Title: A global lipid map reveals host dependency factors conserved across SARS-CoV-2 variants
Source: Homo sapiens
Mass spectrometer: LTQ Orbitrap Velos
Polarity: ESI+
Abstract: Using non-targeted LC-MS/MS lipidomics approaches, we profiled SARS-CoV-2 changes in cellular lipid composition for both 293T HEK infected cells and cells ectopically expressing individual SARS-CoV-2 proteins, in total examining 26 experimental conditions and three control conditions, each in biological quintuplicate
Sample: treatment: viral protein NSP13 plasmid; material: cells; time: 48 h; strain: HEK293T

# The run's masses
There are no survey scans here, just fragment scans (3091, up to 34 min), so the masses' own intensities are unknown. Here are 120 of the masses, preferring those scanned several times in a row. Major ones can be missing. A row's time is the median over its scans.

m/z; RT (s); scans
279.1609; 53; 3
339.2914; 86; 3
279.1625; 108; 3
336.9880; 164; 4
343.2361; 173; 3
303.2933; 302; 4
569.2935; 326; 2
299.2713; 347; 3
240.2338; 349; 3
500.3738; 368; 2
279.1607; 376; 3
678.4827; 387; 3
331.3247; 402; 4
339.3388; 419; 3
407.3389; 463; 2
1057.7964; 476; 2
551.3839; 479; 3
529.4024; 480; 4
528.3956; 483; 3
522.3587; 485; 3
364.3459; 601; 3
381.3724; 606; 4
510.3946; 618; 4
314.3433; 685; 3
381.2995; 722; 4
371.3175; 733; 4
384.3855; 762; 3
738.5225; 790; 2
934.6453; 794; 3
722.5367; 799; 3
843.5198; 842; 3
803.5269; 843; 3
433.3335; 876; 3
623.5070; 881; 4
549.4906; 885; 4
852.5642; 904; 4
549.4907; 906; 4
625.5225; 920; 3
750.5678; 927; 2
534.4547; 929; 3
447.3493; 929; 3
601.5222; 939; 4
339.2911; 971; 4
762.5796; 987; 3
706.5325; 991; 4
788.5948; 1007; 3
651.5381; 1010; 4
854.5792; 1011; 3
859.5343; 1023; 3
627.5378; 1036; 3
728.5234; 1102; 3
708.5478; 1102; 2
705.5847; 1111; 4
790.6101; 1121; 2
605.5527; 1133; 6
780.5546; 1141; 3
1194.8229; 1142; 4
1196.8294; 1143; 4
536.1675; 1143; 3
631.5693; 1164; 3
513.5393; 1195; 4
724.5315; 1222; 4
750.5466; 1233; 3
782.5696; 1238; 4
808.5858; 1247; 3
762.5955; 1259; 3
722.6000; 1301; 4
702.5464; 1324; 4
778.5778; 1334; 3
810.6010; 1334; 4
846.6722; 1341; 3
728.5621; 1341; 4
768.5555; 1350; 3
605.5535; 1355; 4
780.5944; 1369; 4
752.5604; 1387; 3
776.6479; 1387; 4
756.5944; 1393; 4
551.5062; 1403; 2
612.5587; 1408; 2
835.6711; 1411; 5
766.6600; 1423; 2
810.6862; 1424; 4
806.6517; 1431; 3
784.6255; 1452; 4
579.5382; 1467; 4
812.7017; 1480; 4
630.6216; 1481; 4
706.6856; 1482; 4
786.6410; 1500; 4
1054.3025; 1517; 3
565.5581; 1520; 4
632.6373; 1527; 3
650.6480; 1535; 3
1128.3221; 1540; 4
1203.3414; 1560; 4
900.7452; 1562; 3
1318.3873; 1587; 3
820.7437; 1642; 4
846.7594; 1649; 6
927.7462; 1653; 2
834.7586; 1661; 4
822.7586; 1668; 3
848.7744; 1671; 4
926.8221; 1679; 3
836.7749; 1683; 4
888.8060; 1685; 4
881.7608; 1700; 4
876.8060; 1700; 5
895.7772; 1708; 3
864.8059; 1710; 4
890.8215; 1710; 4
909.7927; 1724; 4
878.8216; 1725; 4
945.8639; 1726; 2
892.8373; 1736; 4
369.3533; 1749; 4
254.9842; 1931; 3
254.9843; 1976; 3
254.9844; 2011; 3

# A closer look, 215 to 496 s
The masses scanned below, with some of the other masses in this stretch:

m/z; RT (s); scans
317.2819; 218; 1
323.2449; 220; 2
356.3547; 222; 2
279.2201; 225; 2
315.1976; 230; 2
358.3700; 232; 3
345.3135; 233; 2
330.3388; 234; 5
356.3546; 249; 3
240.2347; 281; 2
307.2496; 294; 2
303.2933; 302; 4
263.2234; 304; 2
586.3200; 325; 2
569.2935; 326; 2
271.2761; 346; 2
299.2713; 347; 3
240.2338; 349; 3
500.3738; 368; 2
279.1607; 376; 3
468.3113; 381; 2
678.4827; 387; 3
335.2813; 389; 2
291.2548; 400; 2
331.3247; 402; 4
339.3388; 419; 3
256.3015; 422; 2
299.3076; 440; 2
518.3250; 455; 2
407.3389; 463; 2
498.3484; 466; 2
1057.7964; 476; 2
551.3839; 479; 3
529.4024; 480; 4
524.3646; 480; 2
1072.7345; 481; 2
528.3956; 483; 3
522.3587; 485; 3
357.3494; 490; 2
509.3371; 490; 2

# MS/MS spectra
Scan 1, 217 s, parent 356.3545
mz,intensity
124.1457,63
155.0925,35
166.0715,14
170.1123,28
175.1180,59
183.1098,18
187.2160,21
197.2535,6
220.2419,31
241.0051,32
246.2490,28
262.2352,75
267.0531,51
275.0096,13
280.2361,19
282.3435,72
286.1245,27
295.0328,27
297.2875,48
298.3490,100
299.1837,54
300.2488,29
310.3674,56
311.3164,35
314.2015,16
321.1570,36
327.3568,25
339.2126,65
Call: Tentative composition C22H46NO2+. Some main peaks are unassigned, so the spectrum may be mixed.

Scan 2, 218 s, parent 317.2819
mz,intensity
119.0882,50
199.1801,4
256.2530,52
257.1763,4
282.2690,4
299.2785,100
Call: Composition C17H37N2O3+; not identified further. This scan alone may not settle the call. Some main peaks are unassigned, so the spectrum may be mixed.

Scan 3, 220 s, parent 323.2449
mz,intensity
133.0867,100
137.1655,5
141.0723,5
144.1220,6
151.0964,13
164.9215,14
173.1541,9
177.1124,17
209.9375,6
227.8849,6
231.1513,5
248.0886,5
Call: Ion C16H35O6+, likely [M+H]+ of C16H34O6; structure open. Class: Organooxygen compounds. This scan alone may not settle the call.
Candidates for C16H34O6 [M+H]+, with the chance of each: 2-[2-[2-[2-(2-hexoxyethoxy)ethoxy]ethoxy]ethoxy]ethanol, CCCCCCOCCOCCOCCOCCOCCO, p=0.28; CCC(C)CCOCCOCCOCCOCCOCCO, p=0.17; CC(C)CCCOCCOCCOCCOCCOCCO, p=0.05; none of these, p=0.50
Peaks: 133.0867 = C6H13O3+; 151.0964 = C6H15O4+; 173.1541 = C10H21O2+; 177.1124 = C8H17O4+

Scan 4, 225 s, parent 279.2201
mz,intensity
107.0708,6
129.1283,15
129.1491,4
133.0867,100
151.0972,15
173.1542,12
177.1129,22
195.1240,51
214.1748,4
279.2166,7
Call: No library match. Formula: undetermined. Low-mass fragments fit 129.1283 C8H17O+.

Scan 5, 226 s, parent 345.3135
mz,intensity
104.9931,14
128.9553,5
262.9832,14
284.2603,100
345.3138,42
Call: Tentative composition C19H41N2O3+. This scan alone may not settle the call.
Peaks: 284.2603 = C17H34NO2+ (C2H7NO lost); 345.3138 = precursor

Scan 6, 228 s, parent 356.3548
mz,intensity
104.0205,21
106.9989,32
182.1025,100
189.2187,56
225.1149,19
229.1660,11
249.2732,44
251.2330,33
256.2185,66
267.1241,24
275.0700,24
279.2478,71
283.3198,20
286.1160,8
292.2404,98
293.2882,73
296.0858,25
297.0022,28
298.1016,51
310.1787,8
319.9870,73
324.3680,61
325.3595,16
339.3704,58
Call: Tentative composition C22H46NO2+. This scan alone may not settle the call. Some main peaks are unassigned, so the spectrum may be mixed.

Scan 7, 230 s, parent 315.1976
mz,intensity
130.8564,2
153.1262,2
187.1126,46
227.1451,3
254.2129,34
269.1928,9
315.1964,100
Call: Likely CC(C)c1ccc2c(c1)C(=O)CC1C(C)(C(=O)O)CCCC21C (C20H26O3, [M+H]+). Class: Prenol lipids.
Candidates for C20H26O3 [M+H]+, with the chance of each: CC(C)c1ccc2c(c1)C(=O)CC1C(C)(C(=O)O)CCCC21C, p=0.71; CC(C)c1ccc2c(c1)CC(=O)C1C(C)(C(=O)O)CCCC21C, p=0.06; CC(C)c1ccc2c(c1)C(=O)CC1C(C)(OC=O)CCCC21C, p=0.04; CC(C)c1ccc2c(c1)C(=O)CC1(C)C(C(=O)O)CCCC21C, p=0.03; none of these, p=0.16
Peaks: 187.1126 = C13H15O+; 227.1451 = C16H19O+ (C4H8O2 lost); 315.1964 = precursor

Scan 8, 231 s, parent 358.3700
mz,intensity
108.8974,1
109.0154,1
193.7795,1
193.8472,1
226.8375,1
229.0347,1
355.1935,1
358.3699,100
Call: Tentative composition C22H48NO2+.

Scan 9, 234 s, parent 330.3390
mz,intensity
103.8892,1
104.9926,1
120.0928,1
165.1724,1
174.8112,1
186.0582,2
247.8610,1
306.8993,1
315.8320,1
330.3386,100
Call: Tentative composition C20H44NO2+. This scan alone may not settle the call.

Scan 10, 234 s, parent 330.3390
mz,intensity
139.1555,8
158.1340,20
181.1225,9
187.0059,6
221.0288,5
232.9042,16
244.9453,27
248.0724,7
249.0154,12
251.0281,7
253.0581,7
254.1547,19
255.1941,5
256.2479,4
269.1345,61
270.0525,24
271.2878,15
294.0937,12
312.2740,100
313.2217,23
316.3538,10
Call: Tentative composition C20H44NO2+. This scan alone may not settle the call. Some main peaks are unassigned, so the spectrum may be mixed.

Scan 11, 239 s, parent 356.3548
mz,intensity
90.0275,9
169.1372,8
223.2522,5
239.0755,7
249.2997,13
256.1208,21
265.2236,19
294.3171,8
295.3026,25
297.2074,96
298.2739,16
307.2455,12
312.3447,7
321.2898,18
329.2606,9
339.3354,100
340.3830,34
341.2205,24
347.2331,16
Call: Tentative composition C22H46NO2+. This scan alone may not settle the call. Some main peaks are unassigned, so the spectrum may be mixed.

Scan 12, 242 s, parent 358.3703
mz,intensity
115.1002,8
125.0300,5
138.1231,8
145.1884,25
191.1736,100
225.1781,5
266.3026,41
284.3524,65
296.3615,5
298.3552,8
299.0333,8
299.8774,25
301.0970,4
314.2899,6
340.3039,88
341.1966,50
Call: Tentative composition C22H48NO2+. This scan alone may not settle the call. Some main peaks are unassigned, so the spectrum may be mixed.

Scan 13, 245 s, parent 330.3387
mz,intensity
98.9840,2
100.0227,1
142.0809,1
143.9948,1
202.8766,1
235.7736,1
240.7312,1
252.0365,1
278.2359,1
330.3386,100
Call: Tentative composition C20H44NO2+.

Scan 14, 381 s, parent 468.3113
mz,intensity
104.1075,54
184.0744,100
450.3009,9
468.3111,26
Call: Fragments are those of a lysophosphatidylcholine. Mass fits LPC 14:0, C22H46NO7P, as [M+H]+.
Peaks: 104.1075 = C5H14NO+; 184.0744 = C5H15NO4P+; 450.3009 = C22H45NO6P+ (H2O lost); 468.3111 = precursor

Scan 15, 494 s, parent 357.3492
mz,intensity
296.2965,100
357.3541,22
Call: Ion C21H45N2O2+, likely [M+H]+ of C21H44N2O2; structure open. This scan alone may not settle the call.
Candidates for C21H44N2O2 [M+H]+, with the chance of each: 3-(hexadecanoylamino)-N,N-dimethylpropan-1-amine oxide, CCCCCCCCCCCCCCCC(=O)NCCC[N+](C)(C)[O-], p=0.45; none of these, p=0.55
Peaks: 296.2965 = C19H38NO+ (C2H7NO lost)

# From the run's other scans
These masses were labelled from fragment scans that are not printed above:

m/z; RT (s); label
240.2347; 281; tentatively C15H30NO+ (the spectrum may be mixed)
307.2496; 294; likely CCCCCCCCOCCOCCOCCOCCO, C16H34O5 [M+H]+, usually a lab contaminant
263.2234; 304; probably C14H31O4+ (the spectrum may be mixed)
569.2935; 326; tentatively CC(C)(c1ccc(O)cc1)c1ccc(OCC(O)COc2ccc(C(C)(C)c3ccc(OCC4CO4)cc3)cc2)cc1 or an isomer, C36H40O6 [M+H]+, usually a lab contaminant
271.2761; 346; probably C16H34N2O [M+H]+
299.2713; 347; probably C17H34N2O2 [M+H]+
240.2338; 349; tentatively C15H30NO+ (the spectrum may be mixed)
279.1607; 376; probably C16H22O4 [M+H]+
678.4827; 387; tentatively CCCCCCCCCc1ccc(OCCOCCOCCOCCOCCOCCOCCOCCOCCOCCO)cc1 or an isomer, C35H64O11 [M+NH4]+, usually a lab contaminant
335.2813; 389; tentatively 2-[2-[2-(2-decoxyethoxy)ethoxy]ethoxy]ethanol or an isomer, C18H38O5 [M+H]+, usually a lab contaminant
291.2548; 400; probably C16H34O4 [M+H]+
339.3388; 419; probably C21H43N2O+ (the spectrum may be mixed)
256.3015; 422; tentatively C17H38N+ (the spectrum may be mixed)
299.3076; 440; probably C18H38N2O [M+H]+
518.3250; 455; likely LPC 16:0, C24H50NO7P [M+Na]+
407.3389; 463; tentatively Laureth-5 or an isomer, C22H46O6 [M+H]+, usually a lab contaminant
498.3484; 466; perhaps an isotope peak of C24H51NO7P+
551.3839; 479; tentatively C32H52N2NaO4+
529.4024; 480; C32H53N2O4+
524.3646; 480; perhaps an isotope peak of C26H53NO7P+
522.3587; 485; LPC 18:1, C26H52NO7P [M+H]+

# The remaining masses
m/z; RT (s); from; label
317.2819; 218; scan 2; probably C17H37N2O3+ (the spectrum may be mixed)
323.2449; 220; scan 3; probably C16H34O6 [M+H]+
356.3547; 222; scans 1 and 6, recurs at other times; tentatively C22H46NO2+ (the spectrum may be mixed) (perhaps background, or a peak's tail)
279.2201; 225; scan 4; no label
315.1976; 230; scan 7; likely CC(C)c1ccc2c(c1)C(=O)CC1C(C)(C(=O)O)CCCC21C, C20H26O3 [M+H]+
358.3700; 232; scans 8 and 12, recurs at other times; tentatively C22H48NO2+ (perhaps background, or a peak's tail)
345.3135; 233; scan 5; tentatively C19H41N2O3+
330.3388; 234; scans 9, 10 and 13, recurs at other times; tentatively C20H44NO2+ (perhaps background, or a peak's tail)
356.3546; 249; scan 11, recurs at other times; tentatively C22H46NO2+ (the spectrum may be mixed) (perhaps background, or a peak's tail)
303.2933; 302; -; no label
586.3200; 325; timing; probably [M+NH4]+ of the molecule that gives 569.2935 (C36H40O6), usually a lab contaminant
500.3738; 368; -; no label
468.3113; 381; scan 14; LPC 14:0, C22H46NO7P [M+H]+
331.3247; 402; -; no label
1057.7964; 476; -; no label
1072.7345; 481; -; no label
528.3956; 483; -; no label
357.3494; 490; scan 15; probably C21H44N2O2 [M+H]+
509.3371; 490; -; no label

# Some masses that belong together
- At 326 s, 2 masses probably come from one molecule, tentatively CC(C)(c1ccc(O)cc1)c1ccc(OCC(O)COc2ccc(C(C)(C)c3ccc(OCC4CO4)cc3)cc2)cc1 or an isomer (C36H40O6), usually a lab contaminant: 569.2935 [M+H]+ and 586.3200 [M+NH4]+.